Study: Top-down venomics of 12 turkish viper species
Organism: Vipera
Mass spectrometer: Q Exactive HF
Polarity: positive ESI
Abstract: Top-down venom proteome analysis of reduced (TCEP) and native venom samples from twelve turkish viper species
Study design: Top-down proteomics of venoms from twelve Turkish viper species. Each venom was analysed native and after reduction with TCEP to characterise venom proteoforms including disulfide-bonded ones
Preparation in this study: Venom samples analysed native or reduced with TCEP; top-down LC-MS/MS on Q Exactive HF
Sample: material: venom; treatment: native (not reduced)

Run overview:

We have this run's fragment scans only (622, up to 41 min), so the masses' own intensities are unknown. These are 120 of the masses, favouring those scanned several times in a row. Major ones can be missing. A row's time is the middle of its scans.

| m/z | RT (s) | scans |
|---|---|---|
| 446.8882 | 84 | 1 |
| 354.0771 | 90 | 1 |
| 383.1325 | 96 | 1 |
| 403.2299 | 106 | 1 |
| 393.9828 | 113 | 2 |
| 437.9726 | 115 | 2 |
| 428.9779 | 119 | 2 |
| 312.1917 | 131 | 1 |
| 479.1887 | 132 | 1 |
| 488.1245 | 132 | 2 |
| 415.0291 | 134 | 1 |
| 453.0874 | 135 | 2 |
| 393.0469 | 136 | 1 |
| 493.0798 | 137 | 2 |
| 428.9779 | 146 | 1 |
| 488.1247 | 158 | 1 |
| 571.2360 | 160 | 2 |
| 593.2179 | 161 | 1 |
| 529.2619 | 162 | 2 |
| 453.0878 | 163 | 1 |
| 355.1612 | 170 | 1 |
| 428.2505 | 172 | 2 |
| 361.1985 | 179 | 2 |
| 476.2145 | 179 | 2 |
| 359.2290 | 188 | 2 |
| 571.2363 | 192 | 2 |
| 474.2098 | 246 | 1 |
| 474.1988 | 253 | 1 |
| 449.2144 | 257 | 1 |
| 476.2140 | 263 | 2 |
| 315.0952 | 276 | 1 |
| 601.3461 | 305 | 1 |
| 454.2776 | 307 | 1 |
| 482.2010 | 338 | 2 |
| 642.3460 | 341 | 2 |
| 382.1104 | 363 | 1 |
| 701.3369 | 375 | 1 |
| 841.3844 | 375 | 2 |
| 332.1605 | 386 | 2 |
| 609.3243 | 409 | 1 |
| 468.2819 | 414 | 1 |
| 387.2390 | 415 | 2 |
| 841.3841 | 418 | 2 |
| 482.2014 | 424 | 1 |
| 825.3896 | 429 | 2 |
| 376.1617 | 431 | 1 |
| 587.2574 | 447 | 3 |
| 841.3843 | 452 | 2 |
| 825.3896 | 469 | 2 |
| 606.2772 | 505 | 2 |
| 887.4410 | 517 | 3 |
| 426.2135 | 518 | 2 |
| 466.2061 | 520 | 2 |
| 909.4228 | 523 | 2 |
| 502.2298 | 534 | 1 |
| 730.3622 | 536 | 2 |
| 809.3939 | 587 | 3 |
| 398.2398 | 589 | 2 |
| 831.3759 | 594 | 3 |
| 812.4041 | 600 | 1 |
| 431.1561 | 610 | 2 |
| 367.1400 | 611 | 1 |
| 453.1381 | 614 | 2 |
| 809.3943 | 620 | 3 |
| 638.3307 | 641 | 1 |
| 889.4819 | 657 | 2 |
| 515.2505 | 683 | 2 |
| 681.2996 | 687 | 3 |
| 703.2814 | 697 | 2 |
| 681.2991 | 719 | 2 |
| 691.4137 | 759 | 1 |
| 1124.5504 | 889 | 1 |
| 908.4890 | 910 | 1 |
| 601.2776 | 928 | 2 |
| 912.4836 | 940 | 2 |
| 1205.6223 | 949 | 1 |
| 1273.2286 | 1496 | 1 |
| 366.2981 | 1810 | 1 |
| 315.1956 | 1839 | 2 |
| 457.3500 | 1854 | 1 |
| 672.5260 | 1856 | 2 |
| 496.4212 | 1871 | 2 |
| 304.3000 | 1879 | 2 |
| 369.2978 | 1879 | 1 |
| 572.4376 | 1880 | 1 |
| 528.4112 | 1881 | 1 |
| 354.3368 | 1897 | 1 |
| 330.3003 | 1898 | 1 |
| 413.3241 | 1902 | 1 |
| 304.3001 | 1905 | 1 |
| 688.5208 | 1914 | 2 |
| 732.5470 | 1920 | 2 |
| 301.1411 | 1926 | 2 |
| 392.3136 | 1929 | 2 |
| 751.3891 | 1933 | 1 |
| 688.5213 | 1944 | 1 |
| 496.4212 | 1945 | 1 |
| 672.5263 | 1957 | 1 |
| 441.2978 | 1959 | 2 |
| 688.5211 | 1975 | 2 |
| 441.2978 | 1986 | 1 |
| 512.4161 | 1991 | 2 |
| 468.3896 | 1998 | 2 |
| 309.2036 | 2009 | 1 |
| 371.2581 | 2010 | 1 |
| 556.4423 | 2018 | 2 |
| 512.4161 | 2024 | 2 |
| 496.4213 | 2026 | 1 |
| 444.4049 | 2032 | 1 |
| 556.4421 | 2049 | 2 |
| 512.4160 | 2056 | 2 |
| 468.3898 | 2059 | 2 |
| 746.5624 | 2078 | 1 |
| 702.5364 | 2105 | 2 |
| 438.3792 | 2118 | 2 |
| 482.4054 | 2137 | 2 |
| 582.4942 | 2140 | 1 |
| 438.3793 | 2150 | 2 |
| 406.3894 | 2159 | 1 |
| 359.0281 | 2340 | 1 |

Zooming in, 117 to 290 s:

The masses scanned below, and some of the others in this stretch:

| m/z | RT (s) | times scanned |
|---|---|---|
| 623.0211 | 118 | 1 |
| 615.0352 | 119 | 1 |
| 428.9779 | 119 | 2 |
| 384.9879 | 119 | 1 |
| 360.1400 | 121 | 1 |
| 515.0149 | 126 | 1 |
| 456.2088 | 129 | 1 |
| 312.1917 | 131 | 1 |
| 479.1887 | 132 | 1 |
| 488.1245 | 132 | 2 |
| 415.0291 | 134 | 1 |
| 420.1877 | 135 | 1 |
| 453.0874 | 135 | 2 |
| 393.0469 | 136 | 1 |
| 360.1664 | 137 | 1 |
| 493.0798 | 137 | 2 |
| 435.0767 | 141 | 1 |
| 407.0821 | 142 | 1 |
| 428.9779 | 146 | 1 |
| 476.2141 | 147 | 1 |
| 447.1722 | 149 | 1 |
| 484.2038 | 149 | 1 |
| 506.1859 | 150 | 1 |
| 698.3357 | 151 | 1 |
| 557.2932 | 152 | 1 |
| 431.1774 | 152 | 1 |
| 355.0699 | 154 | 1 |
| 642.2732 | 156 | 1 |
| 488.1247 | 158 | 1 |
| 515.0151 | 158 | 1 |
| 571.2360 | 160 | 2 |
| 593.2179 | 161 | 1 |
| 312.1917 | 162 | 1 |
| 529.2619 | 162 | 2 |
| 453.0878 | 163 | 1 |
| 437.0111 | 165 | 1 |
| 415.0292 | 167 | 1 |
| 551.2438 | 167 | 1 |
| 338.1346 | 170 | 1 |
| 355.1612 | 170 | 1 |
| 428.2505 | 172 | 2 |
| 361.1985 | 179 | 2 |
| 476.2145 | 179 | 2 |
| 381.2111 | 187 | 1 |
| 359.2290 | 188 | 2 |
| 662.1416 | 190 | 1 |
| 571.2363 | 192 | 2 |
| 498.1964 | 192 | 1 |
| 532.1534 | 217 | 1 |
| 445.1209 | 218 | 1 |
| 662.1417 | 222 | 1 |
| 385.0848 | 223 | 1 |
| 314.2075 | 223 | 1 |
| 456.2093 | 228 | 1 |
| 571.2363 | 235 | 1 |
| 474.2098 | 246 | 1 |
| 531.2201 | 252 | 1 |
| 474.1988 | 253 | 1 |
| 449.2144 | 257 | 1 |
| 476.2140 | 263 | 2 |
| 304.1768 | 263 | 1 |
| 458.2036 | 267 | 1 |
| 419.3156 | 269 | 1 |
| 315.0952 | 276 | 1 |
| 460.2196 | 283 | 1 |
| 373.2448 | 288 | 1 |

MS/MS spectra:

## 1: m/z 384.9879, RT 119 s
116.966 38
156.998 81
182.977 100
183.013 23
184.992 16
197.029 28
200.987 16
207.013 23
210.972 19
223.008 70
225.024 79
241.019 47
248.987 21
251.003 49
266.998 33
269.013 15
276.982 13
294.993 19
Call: Tentative formulas, best first: C14H11O9P2+, score 0.26.

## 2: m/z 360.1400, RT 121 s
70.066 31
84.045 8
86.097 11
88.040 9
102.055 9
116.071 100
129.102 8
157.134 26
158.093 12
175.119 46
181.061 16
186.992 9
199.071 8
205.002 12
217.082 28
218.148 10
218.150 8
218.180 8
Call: [M+H]+ of C14H21N3O8; a weak lead is Asp-Glu-Pro, NC(CC(=O)O)C(=O)NC(CCC(=O)O)C(=O)N1CCCC1C(=O)O or something close to it.
Fragment ions:
70.066 = C4H8N+
84.045 = C4H6NO+
86.097 = C5H12N+
88.040 = C3H6NO2+
102.055 = C4H8NO2+
116.071 = C5H10NO2+
129.102 = C6H13N2O+
157.134 = C8H17N2O+
158.093 = C6H12N3O2+
181.061 = C8H9N2O3+
199.071 = C8H11N2O4+
217.082 = C8H13N2O5+
Ranked candidates for C14H21N3O8 [M+H]+:
0.29 Asp-Glu-Pro, NC(CC(=O)O)C(=O)NC(CCC(=O)O)C(=O)N1CCCC1C(=O)O
0.71 not listed

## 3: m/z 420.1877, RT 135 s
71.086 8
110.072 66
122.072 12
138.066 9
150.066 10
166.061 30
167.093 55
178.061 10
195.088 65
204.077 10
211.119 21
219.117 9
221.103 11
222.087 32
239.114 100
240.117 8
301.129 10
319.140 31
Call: [M+H]+ of C19H25N5O6; a weak lead is CC(O)C(N)C(=O)NC(Cc1cnc[nH]1)C(=O)NC(Cc1ccc(O)cc1)C(=O)O or something close to it. Likely class: Polypeptides.
Fragment ions:
71.086 = C5H11+
110.072 = C5H8N3+
122.072 = C6H8N3+
138.066 = C6H8N3O+
150.066 = C7H8N3O+
166.061 = C7H8N3O2+
178.061 = C8H8N3O2+
204.077 = C10H10N3O2+
222.087 = C10H12N3O3+
239.114 = C10H15N4O3+
Ranked candidates for C19H25N5O6 [M+H]+:
0.42 CC(O)C(N)C(=O)NC(Cc1cnc[nH]1)C(=O)NC(Cc1ccc(O)cc1)C(=O)O
0.58 not listed

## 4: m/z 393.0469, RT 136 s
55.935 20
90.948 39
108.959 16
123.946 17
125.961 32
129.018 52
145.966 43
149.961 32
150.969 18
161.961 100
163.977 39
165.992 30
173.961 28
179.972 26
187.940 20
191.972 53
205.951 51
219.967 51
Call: Likely inorganic or metal-containing ion.

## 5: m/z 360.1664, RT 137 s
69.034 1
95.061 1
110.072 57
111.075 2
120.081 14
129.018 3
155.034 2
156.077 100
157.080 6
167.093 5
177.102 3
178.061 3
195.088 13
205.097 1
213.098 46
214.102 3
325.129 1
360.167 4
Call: [M+H]+ of C17H21N5O4; a weak lead is NC(Cc1ccccc1)C(=O)NCC(=O)NC(Cc1cnc[nH]1)C(=O)O or something close to it.
Fragment ions:
110.072 = C5H8N3+
120.081 = C8H10N+
156.077 = C6H10N3O2+
167.093 = C7H11N4O+
195.088 = C8H11N4O2+
213.098 = C8H13N4O3+
360.167 = precursor

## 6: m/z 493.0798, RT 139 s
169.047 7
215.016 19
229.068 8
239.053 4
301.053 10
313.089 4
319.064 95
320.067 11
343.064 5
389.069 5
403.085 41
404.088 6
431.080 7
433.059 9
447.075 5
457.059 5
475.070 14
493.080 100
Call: Ion C16H22NaO16+, likely [M+Na]+ of C16H22O16; structure open.

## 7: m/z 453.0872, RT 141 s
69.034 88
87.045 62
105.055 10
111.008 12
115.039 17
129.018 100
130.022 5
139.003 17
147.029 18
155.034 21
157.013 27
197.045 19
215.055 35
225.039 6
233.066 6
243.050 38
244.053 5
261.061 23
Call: Ion C16H21O15+, likely [M+H]+ of C16H20O15; structure open.
Fragment ions:
69.034 = C4H5O+
87.045 = C4H7O2+
105.055 = C4H9O3+
111.008 = C5H3O3+
115.039 = C5H7O3+
129.018 = C5H5O4+
147.029 = C5H7O5+
155.034 = C7H7O4+
157.013 = C6H5O5+
197.045 = C9H9O5+
215.055 = C9H11O6+
225.039 = C10H9O6+
233.066 = C9H13O7+
243.050 = C10H11O7+
261.061 = C10H13O8+

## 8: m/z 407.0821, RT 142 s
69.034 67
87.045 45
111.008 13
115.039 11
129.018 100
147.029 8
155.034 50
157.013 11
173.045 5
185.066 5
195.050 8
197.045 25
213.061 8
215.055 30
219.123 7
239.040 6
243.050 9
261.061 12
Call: Ion C15H19O13+, likely [M+H]+ of C15H18O13; structure open.
Fragment ions:
69.034 = C4H5O+
87.045 = C4H7O2+
111.008 = C5H3O3+
115.039 = C5H7O3+
129.018 = C5H5O4+
147.029 = C5H7O5+
155.034 = C7H7O4+
157.013 = C6H5O5+
173.045 = C7H9O5+
185.066 = C5H13O7+
195.050 = C6H11O7+
197.045 = C9H9O5+
213.061 = C6H13O8+
215.055 = C9H11O6+
239.040 = C7H11O9+
243.050 = C10H11O7+
261.061 = C10H13O8+

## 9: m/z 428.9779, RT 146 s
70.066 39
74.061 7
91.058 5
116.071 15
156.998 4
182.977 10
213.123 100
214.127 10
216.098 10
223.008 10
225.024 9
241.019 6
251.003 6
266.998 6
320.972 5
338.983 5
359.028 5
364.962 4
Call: Fragments with one fitting formula: 116.071 C5H10NO2+, 74.061 C3H8NO+, 70.066 C4H8N+. Commonly read as 70.066 (proline immonium), though other structures fit.

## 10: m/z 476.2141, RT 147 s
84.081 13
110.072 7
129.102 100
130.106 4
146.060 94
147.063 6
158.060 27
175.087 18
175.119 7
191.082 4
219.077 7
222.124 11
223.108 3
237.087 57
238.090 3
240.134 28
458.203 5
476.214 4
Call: Ion C22H30N5O7+, likely [M+H]+ of C22H29N5O7; structure open.
Fragment ions:
84.081 = C5H10N+
110.072 = C5H8N3+
129.102 = C6H13N2O+
146.060 = C9H8NO+
158.060 = C10H8NO+
175.087 = C10H11N2O+
175.119 = C6H15N4O2+
191.082 = C10H11N2O2+
219.077 = C11H11N2O3+
222.124 = C11H16N3O2+
237.087 = C11H13N2O4+
240.134 = C11H18N3O3+
476.214 = precursor
Ranked candidates for C22H29N5O7 [M+H]+:
0.19 NCCCCC(NC(=O)C1CCC(=O)N1)C(=O)NC(CC1(O)C(=O)Nc2ccccc21)C(=O)O (in silico)
0.81 not listed

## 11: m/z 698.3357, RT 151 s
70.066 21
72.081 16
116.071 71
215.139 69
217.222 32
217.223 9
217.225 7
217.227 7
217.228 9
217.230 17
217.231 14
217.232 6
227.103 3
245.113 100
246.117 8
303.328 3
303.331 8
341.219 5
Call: Fragments with one fitting formula: 116.071 C5H10NO2+, 72.081 C4H10N+, 70.066 C4H8N+. Commonly read as 70.066 (proline immonium), though other structures fit.

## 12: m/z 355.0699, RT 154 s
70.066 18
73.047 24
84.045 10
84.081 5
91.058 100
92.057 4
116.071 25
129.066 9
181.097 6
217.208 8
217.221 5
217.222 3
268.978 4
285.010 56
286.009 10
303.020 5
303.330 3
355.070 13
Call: Likely siloxane background ion.

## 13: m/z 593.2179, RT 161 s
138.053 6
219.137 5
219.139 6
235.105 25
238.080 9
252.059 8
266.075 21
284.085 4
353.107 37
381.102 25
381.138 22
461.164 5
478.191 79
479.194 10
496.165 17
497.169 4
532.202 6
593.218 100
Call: Ion C23H34N6NaO11+, likely [M+Na]+ of C23H34N6O11; structure open. Likely class: Polypeptides.
Fragment ions:
138.053 = C5H9NNaO2+
219.139 = C14H19O2+
381.102 = C10H17N6O10+
461.164 = C16H25N6O10+
532.202 = C22H31N5NaO9+ (loss of CH3NO2)
593.218 = precursor
Ranked candidates for C23H34N6O11 [M+Na]+:
0.16 NC(=O)CC(NC(=O)C(N)CC(=O)O)C(=O)NC(CCC(=O)O)C(=O)N1CCCC1C(=O)N1CCCC1C(=O)O (in silico)
0.84 not listed

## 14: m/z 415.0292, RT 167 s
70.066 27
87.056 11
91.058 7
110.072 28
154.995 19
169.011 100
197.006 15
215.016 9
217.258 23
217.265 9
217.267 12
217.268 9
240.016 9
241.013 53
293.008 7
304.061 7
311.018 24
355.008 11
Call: Fragments with one fitting formula: 110.072 C5H8N3+, 87.056 C3H7N2O+, 70.066 C4H8N+. Commonly read as 110.072 (histidine immonium), 70.066 (proline immonium), though other structures fit.

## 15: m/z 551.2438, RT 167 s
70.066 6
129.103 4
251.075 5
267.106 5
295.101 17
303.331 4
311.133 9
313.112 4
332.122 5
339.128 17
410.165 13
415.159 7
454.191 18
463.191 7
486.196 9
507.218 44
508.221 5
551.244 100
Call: Fragments with one fitting formula: 129.103 C6H13N2O+, 70.066 C4H8N+.

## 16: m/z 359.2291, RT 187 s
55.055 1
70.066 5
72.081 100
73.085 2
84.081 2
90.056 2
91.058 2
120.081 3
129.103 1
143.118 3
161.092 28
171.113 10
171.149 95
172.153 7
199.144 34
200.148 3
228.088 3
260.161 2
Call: [M+H]+ of C16H30N4O5; a weak lead is CC(NC(=O)C(C)NC(=O)C(NC(=O)C(N)C(C)C)C(C)C)C(=O)O or something close to it. Likely class: Polypeptides.
Fragment ions:
70.066 = C4H8N+
72.081 = C4H10N+
161.092 = C6H13N2O3+
171.113 = C8H15N2O2+
171.149 = C9H19N2O+
199.144 = C10H19N2O2+

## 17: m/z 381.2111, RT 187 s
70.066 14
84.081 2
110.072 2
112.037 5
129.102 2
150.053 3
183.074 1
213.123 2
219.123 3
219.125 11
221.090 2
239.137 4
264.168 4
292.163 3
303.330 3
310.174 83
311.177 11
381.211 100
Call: Elutes with scan 16, and the two masses fit one molecule, C16H30N4O5, as [M+H]+ there and [M+Na]+ here. That would make the ion C16H30N4NaO5+.

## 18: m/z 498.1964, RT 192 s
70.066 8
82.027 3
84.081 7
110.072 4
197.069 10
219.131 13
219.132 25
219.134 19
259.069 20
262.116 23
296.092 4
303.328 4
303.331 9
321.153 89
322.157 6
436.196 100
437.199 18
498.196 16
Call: Best ion formula, uncertain: C23H32NO11+. The call may need more than this one scan.

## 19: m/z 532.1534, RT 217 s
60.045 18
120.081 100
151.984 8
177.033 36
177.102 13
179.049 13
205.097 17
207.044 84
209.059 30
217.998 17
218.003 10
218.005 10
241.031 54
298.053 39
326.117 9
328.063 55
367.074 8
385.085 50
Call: Fragments with one fitting formula: 120.081 C8H10N+, 60.045 C2H6NO+. Commonly read as 120.081 (phenylalanine immonium), though other structures fit.

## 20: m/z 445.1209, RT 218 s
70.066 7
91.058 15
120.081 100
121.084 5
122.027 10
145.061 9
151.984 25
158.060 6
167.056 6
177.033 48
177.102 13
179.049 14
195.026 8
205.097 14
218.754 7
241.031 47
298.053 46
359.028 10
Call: Ion C17H25N4O6S2+, likely [M+H]+ of C17H24N4O6S2; structure open. Likely class: Carboxylic acids and derivatives.
Fragment ions:
70.066 = C4H8N+
91.058 = C4H11S+
120.081 = C8H10N+
122.027 = C3H8NO2S+
145.061 = C5H9N2O3+
151.984 = C3H6NO2S2+
158.060 = C10H8NO+
177.033 = C5H9N2O3S+
177.102 = C10H13N2O+
179.049 = C5H11N2O3S+
195.026 = C5H11N2O2S2+
205.097 = C11H13N2O2+
Ranked candidates for C17H24N4O6S2 [M+H]+:
0.10 NC(CSSCC(NC(=O)CNC(=O)C(N)Cc1ccccc1)C(=O)O)C(=O)O (in silico)
0.05 NC(CSSCC(NC(=O)C(N)Cc1ccccc1)C(=O)NCC(=O)O)C(=O)O (in silico)
0.04 NCC(=O)NC(Cc1ccccc1)C(=O)NC(CSSCC(N)C(=O)O)C(=O)O (in silico)
0.81 not listed

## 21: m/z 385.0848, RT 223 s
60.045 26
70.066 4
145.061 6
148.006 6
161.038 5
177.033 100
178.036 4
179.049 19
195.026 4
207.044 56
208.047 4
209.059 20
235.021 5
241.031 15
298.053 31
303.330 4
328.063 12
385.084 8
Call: Fragments with one fitting formula: 145.061 C5H9N2O3+, 60.045 C2H6NO+.

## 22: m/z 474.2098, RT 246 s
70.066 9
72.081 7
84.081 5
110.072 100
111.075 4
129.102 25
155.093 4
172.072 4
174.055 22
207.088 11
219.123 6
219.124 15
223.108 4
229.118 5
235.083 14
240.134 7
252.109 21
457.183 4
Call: Ion C21H28N7O6+, likely [M+H]+ of C21H27N7O6; structure open. Likely class: Polypeptides.
Fragment ions:
70.066 = C4H8N+
72.081 = C4H10N+
84.081 = C5H10N+
110.072 = C5H8N3+
129.102 = C6H13N2O+
155.093 = C6H11N4O+
174.055 = C10H8NO2+
235.083 = C10H11N4O3+
Ranked candidates for C21H27N7O6 [M+H]+:
0.10 NC(=O)CC(NC(=O)C(N)Cc1cnc[nH]1)C(=O)NCC(=O)NC(Cc1ccccc1)C(=O)O (in silico)
0.90 not listed

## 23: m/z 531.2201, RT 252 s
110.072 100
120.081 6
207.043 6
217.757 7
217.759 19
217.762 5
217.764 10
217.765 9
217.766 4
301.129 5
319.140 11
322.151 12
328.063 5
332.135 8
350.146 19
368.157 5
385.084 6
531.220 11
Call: Fragments with one fitting formula: 120.081 C8H10N+, 110.072 C5H8N3+. Commonly read as 110.072 (histidine immonium), though other structures fit.

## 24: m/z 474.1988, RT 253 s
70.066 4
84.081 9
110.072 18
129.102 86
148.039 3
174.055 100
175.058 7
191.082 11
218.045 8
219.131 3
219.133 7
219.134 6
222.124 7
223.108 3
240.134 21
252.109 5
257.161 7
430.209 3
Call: Fragments with one fitting formula: 129.102 C6H13N2O+, 110.072 C5H8N3+, 84.081 C5H10N+. Commonly read as 110.072 (histidine immonium), though other structures fit.

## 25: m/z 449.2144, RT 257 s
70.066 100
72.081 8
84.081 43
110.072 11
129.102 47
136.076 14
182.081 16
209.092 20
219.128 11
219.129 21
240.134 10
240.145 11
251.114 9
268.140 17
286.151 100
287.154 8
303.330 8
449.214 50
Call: Ion C20H29N6O6+, likely [M+H]+ of C20H28N6O6; structure open. This scan alone may not settle the call.
Fragment ions:
70.066 = C4H8N+
72.081 = C4H10N+
84.081 = C5H10N+
110.072 = C5H8N3+
129.102 = C6H13N2O+
136.076 = C8H10NO+
182.081 = C9H12NO3+
209.092 = C10H13N2O3+
240.134 = C11H18N3O3+
251.114 = C11H15N4O3+
268.140 = C11H18N5O3+
449.214 = precursor

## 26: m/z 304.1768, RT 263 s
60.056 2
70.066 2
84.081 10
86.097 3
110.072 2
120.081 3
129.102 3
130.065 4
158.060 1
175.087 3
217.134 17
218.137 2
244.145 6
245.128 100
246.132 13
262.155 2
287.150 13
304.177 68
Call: Likely N=C(N)NCCCC1NC(=O)C(Cc2ccccc2)NC1=O or a close isomer (C15H21N5O2, [M+H]+). Likely class: Carboxylic acids and derivatives.
Fragment ions:
84.081 = C5H10N+
217.134 = C13H17N2O+ (loss of C2H5N3O)
244.145 = C14H18N3O+ (loss of CH4N2O)
245.128 = C14H17N2O2+ (loss of CH5N3)
304.177 = precursor

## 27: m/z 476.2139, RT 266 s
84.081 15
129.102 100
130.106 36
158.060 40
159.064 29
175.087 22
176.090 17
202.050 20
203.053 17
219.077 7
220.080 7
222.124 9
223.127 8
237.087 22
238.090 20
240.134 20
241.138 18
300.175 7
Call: Best ion formula, uncertain: C22H30N5O7+.
Fragment ions:
84.081 = C5H10N+
129.102 = C6H13N2O+
158.060 = C10H8NO+
175.087 = C10H11N2O+
202.050 = C11H8NO3+
219.077 = C11H11N2O3+
222.124 = C11H16N3O2+
237.087 = C11H13N2O4+
240.134 = C11H18N3O3+
Ranked candidates for C22H29N5O7 [M+H]+:
0.19 NCCCCC(NC(=O)C1CCC(=O)N1)C(=O)NC(CC1(O)C(=O)Nc2ccccc21)C(=O)O (in silico)
0.81 not listed

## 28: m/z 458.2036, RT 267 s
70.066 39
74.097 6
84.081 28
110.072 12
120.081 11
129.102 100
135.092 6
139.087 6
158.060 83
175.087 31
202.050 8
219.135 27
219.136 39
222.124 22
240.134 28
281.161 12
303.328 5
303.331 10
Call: Best ion formula, uncertain: C22H28N5O6+. This ion alone may not settle the call.
Fragment ions:
70.066 = C4H8N+
74.097 = C4H12N+
84.081 = C5H10N+
110.072 = C5H8N3+
120.081 = C8H10N+
129.102 = C6H13N2O+
135.092 = C8H11N2+
139.087 = C7H11N2O+
158.060 = C10H8NO+
175.087 = C10H11N2O+
202.050 = C11H8NO3+
219.135 = C9H19N2O4+
222.124 = C11H16N3O2+
240.134 = C11H18N3O3+

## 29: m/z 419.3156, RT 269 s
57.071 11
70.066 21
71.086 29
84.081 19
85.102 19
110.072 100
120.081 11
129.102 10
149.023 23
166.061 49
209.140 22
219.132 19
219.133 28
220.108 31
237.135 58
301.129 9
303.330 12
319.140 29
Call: Fragments with one fitting formula: 166.061 C7H8N3O2+, 149.023 C8H5O3+, 129.102 C6H13N2O+, 120.081 C8H10N+, 110.072 C5H8N3+, 85.102 C6H13+, 84.081 C5H10N+, 71.086 C5H11+, 70.066 C4H8N+. Commonly read as 149.023 (phthalate), 110.072 (histidine immonium), 84.081 (lysine or pipecolate immonium), though other structures fit.

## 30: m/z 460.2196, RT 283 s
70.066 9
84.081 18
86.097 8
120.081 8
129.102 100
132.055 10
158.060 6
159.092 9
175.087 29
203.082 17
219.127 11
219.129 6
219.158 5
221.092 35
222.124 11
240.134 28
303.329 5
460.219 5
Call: Ion C22H30N5O6+, likely [M+H]+ of C22H29N5O6; structure open. Likely class: Carboxylic acids and derivatives.
Fragment ions:
70.066 = C4H8N+
84.081 = C5H10N+
86.097 = C5H12N+
120.081 = C8H10N+
129.102 = C6H13N2O+
132.055 = C7H6N3+
158.060 = C10H8NO+
159.092 = C10H11N2+
175.087 = C10H11N2O+
203.082 = C11H11N2O2+
219.127 = C13H17NO2+•
221.092 = C11H13N2O3+
222.124 = C11H16N3O2+
240.134 = C11H18N3O3+
460.219 = precursor
Ranked candidates for C22H29N5O6 [M+H]+:
0.17 NCCCCC(NC(=O)C1CCC(=O)N1)C(=O)NC(Cc1c[nH]c2ccc(O)cc12)C(=O)O (in silico)
0.03 NCCCCC(NC(=O)C1CCC(=O)N1)C(=O)NC(CC1C(=O)Nc2ccccc21)C(=O)O (in silico)
0.80 not listed

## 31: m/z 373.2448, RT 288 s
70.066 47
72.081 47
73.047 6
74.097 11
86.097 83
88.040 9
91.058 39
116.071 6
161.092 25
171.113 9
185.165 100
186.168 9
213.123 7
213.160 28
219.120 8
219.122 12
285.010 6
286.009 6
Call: Ion C17H33N4O5+, likely [M+H]+ of C17H32N4O5; structure open. Likely class: Polypeptides.
Fragment ions:
70.066 = C4H8N+
72.081 = C4H10N+
74.097 = C4H12N+
86.097 = C5H12N+
88.040 = C3H6NO2+
116.071 = C5H10NO2+
161.092 = C6H13N2O3+
171.113 = C8H15N2O2+
185.165 = C10H21N2O+
213.123 = C10H17N2O3+
213.160 = C11H21N2O2+
Ranked candidates for C17H32N4O5 [M+H]+:
0.15 CCC(C)C(NC(=O)C(N)C(C)C)C(=O)NC(C)C(=O)NC(C)C(=O)O (in silico)
0.85 not listed

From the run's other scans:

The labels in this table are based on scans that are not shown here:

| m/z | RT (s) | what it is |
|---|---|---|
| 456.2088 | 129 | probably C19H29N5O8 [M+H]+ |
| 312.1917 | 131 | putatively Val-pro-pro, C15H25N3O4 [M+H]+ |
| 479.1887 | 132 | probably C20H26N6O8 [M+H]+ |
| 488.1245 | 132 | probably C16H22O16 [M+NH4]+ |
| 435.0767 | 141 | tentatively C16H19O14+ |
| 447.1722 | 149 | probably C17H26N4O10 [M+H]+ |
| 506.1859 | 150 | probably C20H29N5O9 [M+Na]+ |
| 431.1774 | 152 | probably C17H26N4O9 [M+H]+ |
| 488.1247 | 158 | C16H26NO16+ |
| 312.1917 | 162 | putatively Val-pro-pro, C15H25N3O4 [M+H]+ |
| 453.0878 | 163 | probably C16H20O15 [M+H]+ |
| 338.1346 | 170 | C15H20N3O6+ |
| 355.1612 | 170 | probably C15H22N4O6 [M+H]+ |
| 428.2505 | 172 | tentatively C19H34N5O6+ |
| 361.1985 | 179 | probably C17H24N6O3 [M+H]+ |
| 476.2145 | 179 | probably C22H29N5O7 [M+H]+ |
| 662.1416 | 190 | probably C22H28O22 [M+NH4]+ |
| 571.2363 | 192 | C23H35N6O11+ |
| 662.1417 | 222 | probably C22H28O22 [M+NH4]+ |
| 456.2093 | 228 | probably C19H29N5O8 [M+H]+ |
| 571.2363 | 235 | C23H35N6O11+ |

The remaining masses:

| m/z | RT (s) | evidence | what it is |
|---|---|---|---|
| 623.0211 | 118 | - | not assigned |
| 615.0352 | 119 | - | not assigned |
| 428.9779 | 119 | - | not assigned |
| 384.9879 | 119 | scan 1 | not assigned |
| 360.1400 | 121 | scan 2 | tentatively Asp-Glu-Pro or an isomer, C14H21N3O8 [M+H]+ |
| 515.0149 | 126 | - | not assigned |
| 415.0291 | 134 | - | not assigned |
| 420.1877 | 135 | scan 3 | tentatively CC(O)C(N)C(=O)NC(Cc1cnc[nH]1)C(=O)NC(Cc1ccc(O)cc1)C(=O)O or an isomer, C19H25N5O6 [M+H]+ |
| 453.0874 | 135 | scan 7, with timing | probably [M+H-H2O]+ of the molecule that gives 488.1245 (C16H22O16) |
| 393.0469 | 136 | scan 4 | probably an inorganic or metal-containing ion |
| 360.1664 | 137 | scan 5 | tentatively NC(Cc1ccccc1)C(=O)NCC(=O)NC(Cc1cnc[nH]1)C(=O)O or an isomer, C17H21N5O4 [M+H]+ |
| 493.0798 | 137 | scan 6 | probably C16H22O16 [M+Na]+ |
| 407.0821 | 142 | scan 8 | probably C15H18O13 [M+H]+ |
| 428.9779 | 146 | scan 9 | not assigned |
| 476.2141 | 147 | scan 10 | probably C22H29N5O7 [M+H]+ |
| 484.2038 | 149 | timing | probably [M+H]+ of the molecule that gives 506.1859 (C20H29N5O9) |
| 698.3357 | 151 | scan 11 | not assigned |
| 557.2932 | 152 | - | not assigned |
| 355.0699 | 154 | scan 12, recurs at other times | probably a siloxane background ion (perhaps background, or a peak's tail) |
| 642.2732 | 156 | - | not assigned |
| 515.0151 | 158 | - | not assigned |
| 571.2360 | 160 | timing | probably [M+H]+ of the molecule that gives 593.2179 (C23H34N6O11) |
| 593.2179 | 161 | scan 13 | probably C23H34N6O11 [M+Na]+ |
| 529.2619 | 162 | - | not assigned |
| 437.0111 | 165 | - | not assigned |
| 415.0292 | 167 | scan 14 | not assigned |
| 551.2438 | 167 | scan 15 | not assigned |
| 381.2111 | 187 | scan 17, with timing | probably [M+Na]+ of the molecule that gives 359.2290 (C16H30N4O5) |
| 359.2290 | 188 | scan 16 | tentatively CC(NC(=O)C(C)NC(=O)C(NC(=O)C(N)C(C)C)C(C)C)C(=O)O or an isomer, C16H30N4O5 [M+H]+ |
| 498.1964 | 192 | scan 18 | tentatively C23H32NO11+ |
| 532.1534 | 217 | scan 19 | not assigned |
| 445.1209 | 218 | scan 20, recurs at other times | probably C17H24N4O6S2 [M+H]+ (perhaps background, or a peak's tail) |
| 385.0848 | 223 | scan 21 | not assigned |
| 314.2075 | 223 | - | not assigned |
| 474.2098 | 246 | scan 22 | probably C21H27N7O6 [M+H]+ |
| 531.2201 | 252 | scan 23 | not assigned |
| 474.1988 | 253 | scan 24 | not assigned |
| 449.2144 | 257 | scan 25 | probably C20H28N6O6 [M+H]+ |
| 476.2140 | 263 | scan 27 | tentatively C22H30N5O7+ |
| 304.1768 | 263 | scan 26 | likely N=C(N)NCCCC1NC(=O)C(Cc2ccccc2)NC1=O or an isomer, C15H21N5O2 [M+H]+ |
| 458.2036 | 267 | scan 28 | tentatively C22H28N5O6+ |
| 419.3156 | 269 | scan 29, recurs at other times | not assigned (perhaps background, or a peak's tail) |
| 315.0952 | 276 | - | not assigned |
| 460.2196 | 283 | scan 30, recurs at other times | probably C22H29N5O6 [M+H]+ (perhaps background, or a peak's tail) |
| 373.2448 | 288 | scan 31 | probably C17H32N4O5 [M+H]+ |

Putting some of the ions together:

- At 132 s, 2 masses probably come from one molecule, C16H22O16: 488.1245 [M+NH4]+ and 453.0874 [M+H-H2O]+.
- At 150 s, 2 masses probably come from one molecule, C20H29N5O9: 506.1859 [M+Na]+ and 484.2038 [M+H]+.
- At 161 s, 2 masses probably come from one molecule, C23H34N6O11: 593.2179 [M+Na]+ and 571.2360 [M+H]+.
- At 188 s, 2 masses probably come from one molecule, tentatively CC(NC(=O)C(C)NC(=O)C(NC(=O)C(N)C(C)C)C(C)C)C(=O)O or an isomer (C16H30N4O5): 359.2290 [M+H]+ and 381.2111 [M+Na]+.